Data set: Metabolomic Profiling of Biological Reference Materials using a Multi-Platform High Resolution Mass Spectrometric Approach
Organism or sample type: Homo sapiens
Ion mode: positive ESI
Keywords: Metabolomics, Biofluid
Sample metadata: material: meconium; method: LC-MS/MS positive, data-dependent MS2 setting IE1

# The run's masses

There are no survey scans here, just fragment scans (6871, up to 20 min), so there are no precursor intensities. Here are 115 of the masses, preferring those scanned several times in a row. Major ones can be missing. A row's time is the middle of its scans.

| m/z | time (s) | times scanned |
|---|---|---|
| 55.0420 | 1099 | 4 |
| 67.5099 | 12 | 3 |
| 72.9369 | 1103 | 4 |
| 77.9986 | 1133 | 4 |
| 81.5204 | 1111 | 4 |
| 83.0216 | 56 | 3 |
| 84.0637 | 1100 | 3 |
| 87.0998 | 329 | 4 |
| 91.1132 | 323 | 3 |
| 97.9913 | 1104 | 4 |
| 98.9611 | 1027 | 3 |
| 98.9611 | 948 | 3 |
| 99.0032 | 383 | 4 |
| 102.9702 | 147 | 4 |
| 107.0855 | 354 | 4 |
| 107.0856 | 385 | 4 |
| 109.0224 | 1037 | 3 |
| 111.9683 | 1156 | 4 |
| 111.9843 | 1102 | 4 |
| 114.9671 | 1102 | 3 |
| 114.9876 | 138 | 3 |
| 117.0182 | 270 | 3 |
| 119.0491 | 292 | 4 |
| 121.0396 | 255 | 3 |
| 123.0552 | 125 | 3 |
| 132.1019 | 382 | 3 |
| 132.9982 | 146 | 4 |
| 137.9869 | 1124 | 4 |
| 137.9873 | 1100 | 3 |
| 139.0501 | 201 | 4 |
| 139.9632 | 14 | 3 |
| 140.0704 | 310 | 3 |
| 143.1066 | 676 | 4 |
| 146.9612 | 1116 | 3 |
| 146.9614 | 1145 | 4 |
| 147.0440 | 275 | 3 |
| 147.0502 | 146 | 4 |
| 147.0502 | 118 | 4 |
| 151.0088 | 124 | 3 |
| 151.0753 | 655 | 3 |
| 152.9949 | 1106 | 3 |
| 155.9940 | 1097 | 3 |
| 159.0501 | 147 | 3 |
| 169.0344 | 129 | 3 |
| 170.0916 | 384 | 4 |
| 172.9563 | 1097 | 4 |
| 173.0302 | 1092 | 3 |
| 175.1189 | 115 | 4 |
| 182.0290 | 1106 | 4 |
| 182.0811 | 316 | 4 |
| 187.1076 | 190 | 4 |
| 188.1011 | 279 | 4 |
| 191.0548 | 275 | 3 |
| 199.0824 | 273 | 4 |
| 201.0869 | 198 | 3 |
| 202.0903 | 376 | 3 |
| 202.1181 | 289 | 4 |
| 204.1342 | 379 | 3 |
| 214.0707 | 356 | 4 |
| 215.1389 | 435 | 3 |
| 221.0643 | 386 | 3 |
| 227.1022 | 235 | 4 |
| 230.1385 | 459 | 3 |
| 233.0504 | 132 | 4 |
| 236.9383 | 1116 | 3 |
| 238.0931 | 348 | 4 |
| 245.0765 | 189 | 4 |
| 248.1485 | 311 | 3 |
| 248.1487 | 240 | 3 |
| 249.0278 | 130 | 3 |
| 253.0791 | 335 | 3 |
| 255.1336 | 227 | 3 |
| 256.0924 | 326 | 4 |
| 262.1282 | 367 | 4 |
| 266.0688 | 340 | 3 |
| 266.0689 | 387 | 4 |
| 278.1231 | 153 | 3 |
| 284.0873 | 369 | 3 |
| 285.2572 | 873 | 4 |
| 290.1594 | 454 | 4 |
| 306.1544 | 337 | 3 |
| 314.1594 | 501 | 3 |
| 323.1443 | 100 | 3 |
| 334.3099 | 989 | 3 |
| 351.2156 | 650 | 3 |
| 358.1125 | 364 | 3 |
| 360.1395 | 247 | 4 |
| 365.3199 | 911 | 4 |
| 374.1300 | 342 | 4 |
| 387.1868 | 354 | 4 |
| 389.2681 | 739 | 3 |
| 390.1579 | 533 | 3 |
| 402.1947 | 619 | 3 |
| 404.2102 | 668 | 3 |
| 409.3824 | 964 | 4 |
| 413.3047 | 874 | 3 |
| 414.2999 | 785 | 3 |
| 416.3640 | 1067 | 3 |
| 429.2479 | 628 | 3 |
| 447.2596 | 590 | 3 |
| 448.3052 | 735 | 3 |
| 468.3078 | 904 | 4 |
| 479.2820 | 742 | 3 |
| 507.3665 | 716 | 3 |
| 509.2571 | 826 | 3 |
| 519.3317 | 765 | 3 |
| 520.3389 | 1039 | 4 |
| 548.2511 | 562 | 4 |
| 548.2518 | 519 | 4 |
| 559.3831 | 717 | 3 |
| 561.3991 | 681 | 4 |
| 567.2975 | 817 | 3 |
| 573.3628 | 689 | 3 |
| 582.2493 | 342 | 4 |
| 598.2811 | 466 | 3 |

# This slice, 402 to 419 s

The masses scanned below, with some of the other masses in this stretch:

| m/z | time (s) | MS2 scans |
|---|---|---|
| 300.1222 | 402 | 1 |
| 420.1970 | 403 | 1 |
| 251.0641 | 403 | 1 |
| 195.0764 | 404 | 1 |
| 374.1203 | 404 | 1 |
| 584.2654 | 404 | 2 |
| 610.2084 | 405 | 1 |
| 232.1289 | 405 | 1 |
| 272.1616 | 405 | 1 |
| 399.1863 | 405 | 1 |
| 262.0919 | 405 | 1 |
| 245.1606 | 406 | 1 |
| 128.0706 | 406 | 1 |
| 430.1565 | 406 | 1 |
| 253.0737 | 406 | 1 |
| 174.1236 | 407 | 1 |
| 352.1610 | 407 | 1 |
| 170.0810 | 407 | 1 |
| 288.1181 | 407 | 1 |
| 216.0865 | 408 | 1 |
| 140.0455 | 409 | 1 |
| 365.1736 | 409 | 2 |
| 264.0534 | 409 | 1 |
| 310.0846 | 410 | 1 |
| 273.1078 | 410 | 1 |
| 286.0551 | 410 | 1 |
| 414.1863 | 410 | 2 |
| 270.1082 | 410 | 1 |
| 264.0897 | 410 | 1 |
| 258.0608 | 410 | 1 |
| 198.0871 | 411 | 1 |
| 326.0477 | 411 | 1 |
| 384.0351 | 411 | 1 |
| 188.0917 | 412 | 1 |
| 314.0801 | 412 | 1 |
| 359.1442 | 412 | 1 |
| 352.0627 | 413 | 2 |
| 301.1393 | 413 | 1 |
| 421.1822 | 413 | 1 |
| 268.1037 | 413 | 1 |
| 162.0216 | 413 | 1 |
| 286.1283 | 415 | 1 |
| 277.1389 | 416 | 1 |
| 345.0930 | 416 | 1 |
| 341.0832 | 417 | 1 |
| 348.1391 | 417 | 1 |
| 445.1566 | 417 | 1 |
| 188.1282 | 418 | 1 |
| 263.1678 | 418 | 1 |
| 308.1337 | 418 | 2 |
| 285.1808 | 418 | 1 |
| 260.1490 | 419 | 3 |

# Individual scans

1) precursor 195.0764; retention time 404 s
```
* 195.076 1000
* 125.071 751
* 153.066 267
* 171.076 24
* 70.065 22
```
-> The ion is C9H11N2O3+. Possibly formed in the source.
Peaks:
  125.071 C6H9N2O+ (C3H2O2 lost)
  153.066 C7H9N2O2+ (C2H2O lost)
  195.076 C9H11N2O3+ (precursor)

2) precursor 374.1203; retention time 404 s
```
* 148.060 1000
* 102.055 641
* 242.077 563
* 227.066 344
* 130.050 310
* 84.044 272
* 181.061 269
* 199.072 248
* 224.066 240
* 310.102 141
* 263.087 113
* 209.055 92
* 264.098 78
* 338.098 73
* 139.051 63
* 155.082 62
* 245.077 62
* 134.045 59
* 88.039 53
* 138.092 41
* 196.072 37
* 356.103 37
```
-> Likely formula C14H19N3O9 ([M+H]+, ion C14H20N3O9+).
Structure candidates, most likely first:
  O=C(O)CCC(NC(=O)C(CC(=O)O)NC(=O)C1CCC(=O)N1)C(=O)O as [M+H]+ (in silico), p=0.13
  Glu-Asp-Glu, NC(CCC(=O)O)C(=O)NC(CC(=O)O)C(=O)NC(CCC(=O)O)C(=O)O as [M+H-H2O]+, p=0.07
  other, p=0.80
Peaks:
  84.044 C4H6NO+
  88.039 C3H6NO2+
  102.055 C4H8NO2+
  130.050 C5H8NO3+
  134.045 C4H8NO4+
  138.092 C8H12NO+
  139.051 C6H7N2O2+
  148.060 C5H10NO4+
  155.082 C7H11N2O2+
  181.061 C8H9N2O3+ (C6H11NO6 lost)
  199.072 C8H11N2O4+ (C6H9NO5 lost)
  209.055 C9H9N2O4+ (C5H11NO5 lost)
  224.066 C9H10N3O4+ (C5H10O5 lost)
  227.066 C9H11N2O5+ (C5H9NO4 lost)
  242.077 C9H12N3O5+ (C5H8O4 lost)
  245.077 C9H13N2O6+ (C5H7NO3 lost)
  263.087 C9H15N2O7+ (C5H5NO2 lost)
  264.098 C12H14N3O4+ (C2H6O5 lost)
  310.102 C13H16N3O6+ (CH2O2 + H2O lost)
  338.098 C14H16N3O7+ (2 H2O lost)

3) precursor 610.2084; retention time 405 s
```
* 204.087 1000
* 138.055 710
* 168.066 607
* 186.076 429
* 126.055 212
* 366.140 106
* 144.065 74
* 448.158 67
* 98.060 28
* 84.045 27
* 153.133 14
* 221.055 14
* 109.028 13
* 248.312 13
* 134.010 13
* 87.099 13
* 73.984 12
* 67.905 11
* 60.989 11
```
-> Likely formula C23H35N3O16 ([M+H]+, ion C23H36N3O16+). Class: Organooxygen compounds.
Peaks:
  126.055 C6H8NO2+
  138.055 C7H8NO2+
  144.065 C6H10NO3+
  168.066 C8H10NO3+
  186.076 C8H12NO4+
  204.087 C8H14NO5+
  366.140 C14H24NO10+

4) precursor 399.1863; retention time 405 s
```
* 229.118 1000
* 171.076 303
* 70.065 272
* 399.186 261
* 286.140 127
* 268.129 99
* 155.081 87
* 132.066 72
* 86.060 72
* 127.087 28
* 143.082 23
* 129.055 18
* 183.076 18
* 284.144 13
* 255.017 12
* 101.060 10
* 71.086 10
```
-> Likely formula C17H26N4O7 ([M+H]+, ion C17H27N4O7+).
Peaks:
  70.065 C4H8N+
  86.060 C4H8NO+
  132.066 C5H10NO3+
  155.081 C7H11N2O2+
  171.076 C7H11N2O3+
  229.118 C10H17N2O4+ (C7H10N2O3 lost)
  268.129 C12H18N3O4+ (C5H9NO3 lost)
  286.140 C12H20N3O5+ (C5H7NO2 lost)
  399.186 C17H27N4O7+ (precursor)

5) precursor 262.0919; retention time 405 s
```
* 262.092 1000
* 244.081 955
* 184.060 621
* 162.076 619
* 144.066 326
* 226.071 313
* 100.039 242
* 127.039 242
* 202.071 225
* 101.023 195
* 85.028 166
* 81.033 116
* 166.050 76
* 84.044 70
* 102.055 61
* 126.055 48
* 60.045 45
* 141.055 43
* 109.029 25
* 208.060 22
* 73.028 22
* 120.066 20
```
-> The ion is C10H16NO7+.
Peaks:
  60.045 C2H6NO+
  81.033 C5H5O+ (C5H11NO6 lost)
  84.044 C4H6NO+ (C6H10O6 lost)
  85.028 C4H5O2+ (C6H11NO5 lost)
  100.039 C4H6NO2+ (C6H10O5 lost)
  101.023 C4H5O3+ (C6H11NO4 lost)
  102.055 C4H8NO2+ (C6H8O5 lost)
  126.055 C6H8NO2+ (C4H8O5 lost)
  127.039 C6H7O3+ (C4H9NO4 lost)
  141.055 C7H9O3+ (C3H7NO4 lost)
  144.066 C6H10NO3+ (C4H6O4 lost)
  162.076 C6H12NO4+ (C4H4O3 lost)
  166.050 C8H8NO3+
  184.060 C8H10NO4+ (C2H6O3 lost)
  202.071 C8H12NO5+ (C2H4O2 lost)
  226.071 C10H12NO5+ (2 H2O lost)
  244.081 C10H14NO6+ (H2O lost)
  262.092 C10H16NO7+ (precursor)

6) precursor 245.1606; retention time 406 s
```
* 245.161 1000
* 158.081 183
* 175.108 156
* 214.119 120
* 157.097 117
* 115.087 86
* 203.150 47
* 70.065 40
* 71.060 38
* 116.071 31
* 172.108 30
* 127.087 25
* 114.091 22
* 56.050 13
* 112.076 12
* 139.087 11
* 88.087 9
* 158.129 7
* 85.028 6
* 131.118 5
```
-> Likely formula C10H20N4O3 ([M+H]+, ion C10H21N4O3+). Class: Carboxylic acids and derivatives.
Structure candidates for C10H20N4O3 [M+H]+, most likely first:
  CN=C(NC)NCCCC(NC(C)=O)C(=O)O (in silico), p=0.23
  other, p=0.77
Peaks:
  56.050 C3H6N+ (C7H15N3O3 lost)
  70.065 C4H8N+ (C6H13N3O3 lost)
  71.060 C3H7N2+ (C7H14N2O3 lost)
  88.087 C3H10N3+ (C7H11NO3 lost)
  112.076 C6H10NO+ (C4H11N3O2 lost)
  114.091 C6H12NO+ (C4H9N3O2 lost)
  115.087 C5H11N2O+ (C5H10N2O2 lost)
  116.071 C5H10NO2+ (C5H11N3O lost)
  127.087 C6H11N2O+ (C4H10N2O2 lost)
  139.087 C7H11N2O+ (C3H10N2O2 lost)
  157.097 C7H13N2O2+ (C3H8N2O lost)
  158.081 C7H12NO3+ (C3H9N3 lost)
  172.108 C7H14N3O2+ (C3H7NO lost)
  175.108 C7H15N2O3+ (C3H6N2 lost)
  203.150 C8H19N4O2+ (C2H2O lost)
  214.119 C9H16N3O3+ (CH5N lost)
  245.161 C10H21N4O3+ (precursor)

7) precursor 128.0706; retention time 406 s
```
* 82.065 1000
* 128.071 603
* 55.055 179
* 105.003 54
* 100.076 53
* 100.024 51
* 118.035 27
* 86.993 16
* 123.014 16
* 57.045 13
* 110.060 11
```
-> The ion is C6H10NO2+. Possibly formed in the source.
Peaks:
  55.055 C4H7+ (C2H3NO2 lost)
  82.065 C5H8N+ (CH2O2 lost)
  100.076 C5H10NO+ (CO lost)
  128.071 C6H10NO2+ (precursor)

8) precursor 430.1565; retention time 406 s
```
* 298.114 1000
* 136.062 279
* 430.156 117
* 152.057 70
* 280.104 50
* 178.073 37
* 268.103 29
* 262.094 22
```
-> Formula candidates: C16H24N5O9+ 0.68. If right, neutral C16H23N5O9, [M+H]+. If C16H24N5O9+: assigned product ions: 298.114 C11H16N5O5+, 280.104 C11H14N5O4+, 152.057 C5H6N5O+, 136.062 C5H6N5+. Mass differences fit C5H8O4 to 298.114.

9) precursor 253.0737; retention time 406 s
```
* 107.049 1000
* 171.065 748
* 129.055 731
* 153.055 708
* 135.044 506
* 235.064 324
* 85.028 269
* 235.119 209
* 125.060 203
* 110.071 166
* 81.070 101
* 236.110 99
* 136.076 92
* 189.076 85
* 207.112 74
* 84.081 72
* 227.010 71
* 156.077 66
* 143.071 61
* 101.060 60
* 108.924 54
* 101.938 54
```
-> Formula candidates: C9H17O6S+ 0.31. Mass differences fit H2O to 235.064. Small ions: 136.076 C8H10NO+, 129.055 C6H9O3+, 125.060 C7H9O2+, 110.071 C5H8N3+, 107.049 C7H7O+, 101.060 C5H9O2+, 85.028 C4H5O2+, 84.081 C5H10N+, 81.070 C6H9+.

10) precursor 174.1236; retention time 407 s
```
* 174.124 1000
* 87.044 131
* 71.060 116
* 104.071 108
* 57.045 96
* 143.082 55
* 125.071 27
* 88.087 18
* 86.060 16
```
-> Likely formula C7H15N3O2 ([M+H]+, ion C7H16N3O2+). Class: Carboxylic acids and derivatives.
Structure candidates for C7H15N3O2 [M+H]+, most likely first:
  CN=C(NC)NCCCC(=O)O (in silico), p=0.21
  other, p=0.79
Peaks:
  57.045 C2H5N2+ (C5H11NO2 lost)
  71.060 C3H7N2+ (C4H9NO2 lost)
  86.060 C4H8NO+ (C3H8N2O lost)
  87.044 C4H7O2+ (C3H9N3 lost)
  88.087 C3H10N3+ (C4H6O2 lost)
  104.071 C4H10NO2+ (C3H6N2 lost)
  125.071 C6H9N2O+
  143.082 C6H11N2O2+ (CH5N lost)
  174.124 C7H16N3O2+ (precursor)

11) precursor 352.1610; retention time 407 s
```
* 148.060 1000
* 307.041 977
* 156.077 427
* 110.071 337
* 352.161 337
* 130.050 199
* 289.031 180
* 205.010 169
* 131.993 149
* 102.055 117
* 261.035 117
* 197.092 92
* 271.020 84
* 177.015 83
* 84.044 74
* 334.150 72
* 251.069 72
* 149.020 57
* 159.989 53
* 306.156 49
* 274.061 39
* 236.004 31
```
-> Ion formula probably C15H22N5O5+.
Peaks:
  84.044 C4H6NO+
  102.055 C4H8NO2+
  110.071 C5H8N3+
  130.050 C5H8NO3+
  131.993 C3H2NO5+
  148.060 C5H10NO4+
  149.020 C3H5N2O5+
  156.077 C6H10N3O2+ (C9H12N2O3 lost)
  197.092 C9H13N2O3+ (C6H9N3O2 lost)
  306.156 C14H20N5O3+ (CH2O2 lost)
  334.150 C15H20N5O4+ (H2O lost)
  352.161 C15H22N5O5+ (precursor)

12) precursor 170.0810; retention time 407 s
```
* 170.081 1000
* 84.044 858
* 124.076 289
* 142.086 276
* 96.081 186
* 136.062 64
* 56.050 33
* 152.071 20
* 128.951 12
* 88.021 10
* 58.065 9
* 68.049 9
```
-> The ion is C8H12NO3+.
Peaks:
  84.044 C4H6NO+ (C4H6O2 lost)
  96.081 C6H10N+ (C2H2O3 lost)
  124.076 C7H10NO+ (CH2O2 lost)
  142.086 C7H12NO2+ (CO lost)
  170.081 C8H12NO3+ (precursor)

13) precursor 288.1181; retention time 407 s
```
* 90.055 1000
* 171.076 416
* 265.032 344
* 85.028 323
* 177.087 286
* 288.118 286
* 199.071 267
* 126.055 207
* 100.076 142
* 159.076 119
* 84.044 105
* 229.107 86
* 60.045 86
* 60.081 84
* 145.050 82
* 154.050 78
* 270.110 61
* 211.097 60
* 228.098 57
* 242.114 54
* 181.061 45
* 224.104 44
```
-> Mass differences fit C5H7NO3 to 159.076. Small ions: 171.076 C7H11N2O3+, 159.076 C6H11N2O3+, 154.050 C7H8NO3+, 145.050 C6H9O4+, 126.055 C6H8NO2+, 100.076 C5H10NO+, 90.055 C3H8NO2+, 85.028 C4H5O2+, 84.044 C4H6NO+, 60.081 C3H10N+, 60.045 C2H6NO+.

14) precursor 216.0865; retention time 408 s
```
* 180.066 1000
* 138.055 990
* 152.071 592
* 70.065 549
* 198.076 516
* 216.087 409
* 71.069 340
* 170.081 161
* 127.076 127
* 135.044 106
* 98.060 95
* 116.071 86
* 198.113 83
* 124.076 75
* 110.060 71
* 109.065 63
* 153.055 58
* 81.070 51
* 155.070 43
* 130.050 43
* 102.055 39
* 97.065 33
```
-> Likely formula C9H13NO5 ([M+H]+, ion C9H14NO5+).
Peaks:
  70.065 C4H8N+ (C5H6O5 lost)
  81.070 C6H9+ (C3H5NO5 lost)
  98.060 C5H8NO+ (C4H6O4 lost)
  109.065 C7H9O+ (C2H5NO4 lost)
  110.060 C6H8NO+ (C3H6O4 lost)
  116.071 C5H10NO2+ (C4H4O3 lost)
  124.076 C7H10NO+ (C2H4O4 lost)
  127.076 C7H11O2+ (C2H3NO3 lost)
  130.050 C5H8NO3+ (C4H6O2 lost)
  135.044 C8H7O2+
  138.055 C7H8NO2+ (C2H6O3 lost)
  152.071 C8H10NO2+ (CH2O2 + H2O lost)
  153.055 C8H9O3+ (CH5NO2 lost)
  155.070 C8H11O3+ (CH3NO2 lost)
  170.081 C8H12NO3+ (CH2O2 lost)
  180.066 C9H10NO3+ (2 H2O lost)
  198.076 C9H12NO4+ (H2O lost)
  216.087 C9H14NO5+ (precursor)

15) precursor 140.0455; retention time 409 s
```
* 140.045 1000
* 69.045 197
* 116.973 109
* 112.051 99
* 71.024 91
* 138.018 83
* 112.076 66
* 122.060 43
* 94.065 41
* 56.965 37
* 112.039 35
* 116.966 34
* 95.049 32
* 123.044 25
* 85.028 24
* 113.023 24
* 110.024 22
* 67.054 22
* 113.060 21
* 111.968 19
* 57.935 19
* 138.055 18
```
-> Ion formula probably C5H6N3O2+.

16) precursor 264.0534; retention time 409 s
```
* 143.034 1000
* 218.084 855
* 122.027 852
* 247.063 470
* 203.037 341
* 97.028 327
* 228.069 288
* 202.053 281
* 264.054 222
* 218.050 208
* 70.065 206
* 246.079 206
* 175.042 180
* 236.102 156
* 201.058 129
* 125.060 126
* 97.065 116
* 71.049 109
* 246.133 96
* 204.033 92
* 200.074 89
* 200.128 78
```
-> Ion formula probably C9H14NO6S+. Class: Carboxylic acids and derivatives.
Peaks:
  70.065 C4H8N+ (C5H6O6S lost)
  71.049 C4H7O+ (C5H7NO5S lost)
  97.028 C5H5O2+ (C4H9NO4S lost)
  97.065 C6H9O+ (C3H5NO5S lost)
  122.027 C3H8NO2S+ (C6H6O4 lost)
  125.060 C7H9O2+ (C2H5NO4S lost)
  143.034 C6H7O4+ (C3H7NO2S lost)
  175.042 C7H11O3S+ (C2H3NO3 lost)
  202.053 C8H12NO3S+ (CH2O3 lost)
  203.037 C8H11O4S+ (CH3NO2 lost)
  204.033 C7H10NO4S+ (C2H4O2 lost)
  264.054 C9H14NO6S+ (precursor)

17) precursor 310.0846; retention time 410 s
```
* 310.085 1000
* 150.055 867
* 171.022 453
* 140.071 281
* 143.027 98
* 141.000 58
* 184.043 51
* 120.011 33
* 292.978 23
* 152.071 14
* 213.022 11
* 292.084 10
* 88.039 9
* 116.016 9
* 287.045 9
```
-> Likely formula C13H15N3O4S ([M+H]+, ion C13H16N3O4S+).
Peaks:
  140.071 C7H10NO2+ (C6H6N2O2S lost)
  141.000 C6H5O2S+ (C7H11N3O2 lost)
  143.027 C5H7N2OS+ (C8H9NO3 lost)
  150.055 C8H8NO2+ (C5H8N2O2S lost)
  171.022 C6H7N2O2S+ (C7H9NO2 lost)
  184.043 C8H10NO2S+ (C5H6N2O2 lost)
  310.085 C13H16N3O4S+ (precursor)

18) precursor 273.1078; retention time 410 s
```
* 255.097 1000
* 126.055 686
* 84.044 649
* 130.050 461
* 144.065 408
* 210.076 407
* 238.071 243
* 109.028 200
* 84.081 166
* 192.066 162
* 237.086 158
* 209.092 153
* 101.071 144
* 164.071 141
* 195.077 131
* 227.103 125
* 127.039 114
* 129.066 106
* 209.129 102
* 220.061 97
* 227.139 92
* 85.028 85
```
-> Likely formula C11H16N2O6 ([M+H]+, ion C11H17N2O6+). Class: Carboxylic acids and derivatives.
Peaks:
  84.044 C4H6NO+ (C7H11NO5 lost)
  84.081 C5H10N+ (C6H7NO6 lost)
  85.028 C4H5O2+ (C7H12N2O4 lost)
  101.071 C4H9N2O+ (C7H8O5 lost)
  109.028 C6H5O2+ (C5H12N2O4 lost)
  126.055 C6H8NO2+ (C5H9NO4 lost)
  127.039 C6H7O3+ (C5H10N2O3 lost)
  129.066 C5H9N2O2+ (C6H8O4 lost)
  130.050 C5H8NO3+ (C6H9NO3 lost)
  144.065 C6H10NO3+ (C5H7NO3 lost)
  164.071 C9H10NO2+ (C2H7NO4 lost)
  192.066 C10H10NO3+
  195.077 C9H11N2O3+ (C2H6O3 lost)
  209.092 C10H13N2O3+ (CH2O2 + H2O lost)
  210.076 C10H12NO4+ (CH5NO2 lost)
  220.061 C11H10NO4+ (2 H2O + NH3 lost)
  227.103 C10H15N2O4+ (CH2O2 lost)
  237.086 C11H13N2O4+ (2 H2O lost)
  238.071 C11H12NO5+ (H2O + NH3 lost)
  255.097 C11H15N2O5+ (H2O lost)

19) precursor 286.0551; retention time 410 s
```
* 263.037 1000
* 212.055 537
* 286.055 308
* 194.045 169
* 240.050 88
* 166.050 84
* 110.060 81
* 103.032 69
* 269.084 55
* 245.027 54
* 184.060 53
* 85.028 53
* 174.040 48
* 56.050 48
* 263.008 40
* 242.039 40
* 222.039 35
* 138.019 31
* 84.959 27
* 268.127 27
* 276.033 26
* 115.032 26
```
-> Mass differences fit C2H2O3 to 212.055. Small ions: 110.060 C6H8NO+, 85.028 C4H5O2+.

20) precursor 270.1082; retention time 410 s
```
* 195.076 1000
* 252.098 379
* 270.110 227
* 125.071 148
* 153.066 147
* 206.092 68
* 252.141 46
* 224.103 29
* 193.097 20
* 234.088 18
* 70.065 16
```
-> Likely formula C11H15N3O5 ([M+H]+, ion C11H16N3O5+). Class: Carboxylic acids and derivatives.
Structure candidates for C11H15N3O5 [M+H]+, most likely first:
  O=C(O)CNC(=O)CC1NC(=O)C2CCCN2C1=O (in silico), p=0.16
  other, p=0.84
Peaks:
  125.071 C6H9N2O+ (C5H7NO4 lost)
  153.066 C7H9N2O2+ (C4H7NO3 lost)
  195.076 C9H11N2O3+ (C2H5NO2 lost)
  206.092 C10H12N3O2+ (CH2O2 + H2O lost)
  252.098 C11H14N3O4+ (H2O lost)
  270.110 C11H16N3O5+ (precursor)

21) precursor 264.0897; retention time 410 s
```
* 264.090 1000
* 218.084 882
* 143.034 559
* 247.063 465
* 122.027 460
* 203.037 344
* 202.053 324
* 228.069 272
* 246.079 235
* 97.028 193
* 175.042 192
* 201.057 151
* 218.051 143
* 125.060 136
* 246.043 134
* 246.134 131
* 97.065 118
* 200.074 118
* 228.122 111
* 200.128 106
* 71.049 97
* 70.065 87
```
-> Likely formula C10H17NO5S ([M+H]+, ion C10H18NO5S+). Class: Carboxylic acids and derivatives.
Peaks:
  70.065 C4H8N+ (C6H10O5S lost)
  71.049 C4H7O+ (C6H11NO4S lost)
  97.028 C5H5O2+ (C5H13NO3S lost)
  97.065 C6H9O+ (C4H9NO4S lost)
  122.027 C3H8NO2S+ (C7H10O3 lost)
  125.060 C7H9O2+ (C3H9NO3S lost)
  143.034 C6H7O4+ (C4H11NOS lost)
  175.042 C7H11O3S+ (C3H7NO2 lost)
  200.074 C9H14NO2S+ (CH2O2 + H2O lost)
  200.128 C10H18NO3+ (O2S lost)
  201.057 C9H13O3S+ (CH5NO2 lost)
  202.053 C8H12NO3S+ (C2H6O2 lost)
  203.037 C8H11O4S+ (C2H7NO lost)
  218.084 C9H16NO3S+ (CH2O2 lost)
  228.069 C10H14NO3S+ (2 H2O lost)
  246.079 C10H16NO4S+ (H2O lost)
  247.063 C10H15O5S+ (NH3 lost)
  264.090 C10H18NO5S+ (precursor)

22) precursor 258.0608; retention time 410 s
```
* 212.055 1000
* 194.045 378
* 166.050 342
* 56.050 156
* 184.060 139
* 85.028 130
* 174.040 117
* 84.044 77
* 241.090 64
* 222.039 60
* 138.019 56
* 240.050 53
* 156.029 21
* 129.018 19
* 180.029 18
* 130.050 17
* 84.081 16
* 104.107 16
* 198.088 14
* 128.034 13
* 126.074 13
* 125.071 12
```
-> The ion is C10H12NO7+. Class: Carboxylic acids and derivatives.
Peaks:
  56.050 C3H6N+
  84.044 C4H6NO+ (C6H6O6 lost)
  85.028 C4H5O2+ (C6H7NO5 lost)
  138.019 C6H4NO3+ (C4H8O4 lost)
  166.050 C8H8NO3+ (C2H4O4 lost)
  174.040 C6H8NO5+ (C4H4O2 lost)
  184.060 C8H10NO4+ (C2H2O3 lost)
  194.045 C9H8NO4+ (CH2O2 + H2O lost)
  212.055 C9H10NO5+ (CH2O2 lost)
  222.039 C10H8NO5+ (2 H2O lost)
  240.050 C10H10NO6+ (H2O lost)

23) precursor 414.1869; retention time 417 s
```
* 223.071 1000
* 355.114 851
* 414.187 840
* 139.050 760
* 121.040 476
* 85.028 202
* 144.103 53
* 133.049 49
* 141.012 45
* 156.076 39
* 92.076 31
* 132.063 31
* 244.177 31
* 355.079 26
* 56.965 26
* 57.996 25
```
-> Ion formula probably C18H28N3O8+.
Structure candidates for C18H27N3O8 [M+H]+, most likely first:
  C[N+](C)(C)CC(CC(=O)[O-])OC(=O)c1cn(C2OC(CO)C(O)C2O)ccc1=N (in silico), p=0.11
  other, p=0.89
Peaks:
  85.028 C4H5O2+
  121.040 C6H5N2O+
  133.049 C5H9O4+
  139.050 C6H7N2O2+
  144.103 C7H14NO2+
  223.071 C10H11N2O4+ (C8H17NO4 lost)
  355.114 C15H19N2O8+ (C3H9N lost)
  414.187 C18H28N3O8+ (precursor)

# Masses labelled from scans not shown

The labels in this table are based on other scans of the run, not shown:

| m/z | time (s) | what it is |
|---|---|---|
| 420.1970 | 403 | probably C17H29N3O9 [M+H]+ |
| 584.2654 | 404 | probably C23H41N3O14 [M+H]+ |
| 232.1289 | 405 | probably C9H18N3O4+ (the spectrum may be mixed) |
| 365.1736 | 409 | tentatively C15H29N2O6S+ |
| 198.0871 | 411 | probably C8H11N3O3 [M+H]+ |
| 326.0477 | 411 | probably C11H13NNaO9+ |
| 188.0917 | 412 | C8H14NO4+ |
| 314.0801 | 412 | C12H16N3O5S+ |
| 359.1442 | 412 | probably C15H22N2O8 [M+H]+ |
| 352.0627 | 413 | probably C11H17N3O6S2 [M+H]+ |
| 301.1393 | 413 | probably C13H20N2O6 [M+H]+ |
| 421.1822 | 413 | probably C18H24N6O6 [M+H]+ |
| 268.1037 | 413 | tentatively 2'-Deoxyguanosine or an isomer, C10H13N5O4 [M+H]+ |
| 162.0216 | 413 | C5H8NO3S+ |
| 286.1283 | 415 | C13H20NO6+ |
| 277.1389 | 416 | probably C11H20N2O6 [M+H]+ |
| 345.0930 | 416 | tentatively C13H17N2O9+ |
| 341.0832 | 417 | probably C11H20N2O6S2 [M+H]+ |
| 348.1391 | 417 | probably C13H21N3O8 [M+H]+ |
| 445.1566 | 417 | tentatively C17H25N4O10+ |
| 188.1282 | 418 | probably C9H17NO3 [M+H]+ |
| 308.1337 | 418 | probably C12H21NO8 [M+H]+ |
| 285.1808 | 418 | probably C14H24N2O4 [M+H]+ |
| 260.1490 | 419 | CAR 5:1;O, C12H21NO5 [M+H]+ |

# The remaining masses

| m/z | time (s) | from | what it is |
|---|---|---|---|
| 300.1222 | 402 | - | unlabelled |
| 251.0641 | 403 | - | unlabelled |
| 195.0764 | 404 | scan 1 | C9H11N2O3+ |
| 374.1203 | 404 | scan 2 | probably C14H19N3O9 [M+H]+ |
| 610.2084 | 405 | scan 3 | probably C23H35N3O16 [M+H]+ |
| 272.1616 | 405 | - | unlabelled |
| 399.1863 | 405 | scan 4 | probably C17H26N4O7 [M+H]+ |
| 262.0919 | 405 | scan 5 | C10H16NO7+ |
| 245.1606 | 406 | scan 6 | probably C10H20N4O3 [M+H]+ |
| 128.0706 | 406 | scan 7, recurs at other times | C6H10NO2+ (perhaps background, or a peak's tail) |
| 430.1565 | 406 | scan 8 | unlabelled |
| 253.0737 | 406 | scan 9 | unlabelled |
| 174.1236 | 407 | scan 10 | probably C7H15N3O2 [M+H]+ |
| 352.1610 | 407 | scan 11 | tentatively C15H22N5O5+ |
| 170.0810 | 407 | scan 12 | C8H12NO3+ |
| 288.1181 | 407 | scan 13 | unlabelled |
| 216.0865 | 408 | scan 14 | probably C9H13NO5 [M+H]+ |
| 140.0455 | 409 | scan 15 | tentatively C5H6N3O2+ |
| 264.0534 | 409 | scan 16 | tentatively C9H14NO6S+ |
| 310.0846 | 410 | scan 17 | probably C13H15N3O4S [M+H]+ |
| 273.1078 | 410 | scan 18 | probably C11H16N2O6 [M+H]+ |
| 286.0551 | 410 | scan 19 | unlabelled |
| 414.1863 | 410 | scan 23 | tentatively C18H28N3O8+ |
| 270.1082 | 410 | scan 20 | probably C11H15N3O5 [M+H]+ |
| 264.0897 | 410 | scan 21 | probably C10H17NO5S [M+H]+ |
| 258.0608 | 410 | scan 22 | C10H12NO7+ |
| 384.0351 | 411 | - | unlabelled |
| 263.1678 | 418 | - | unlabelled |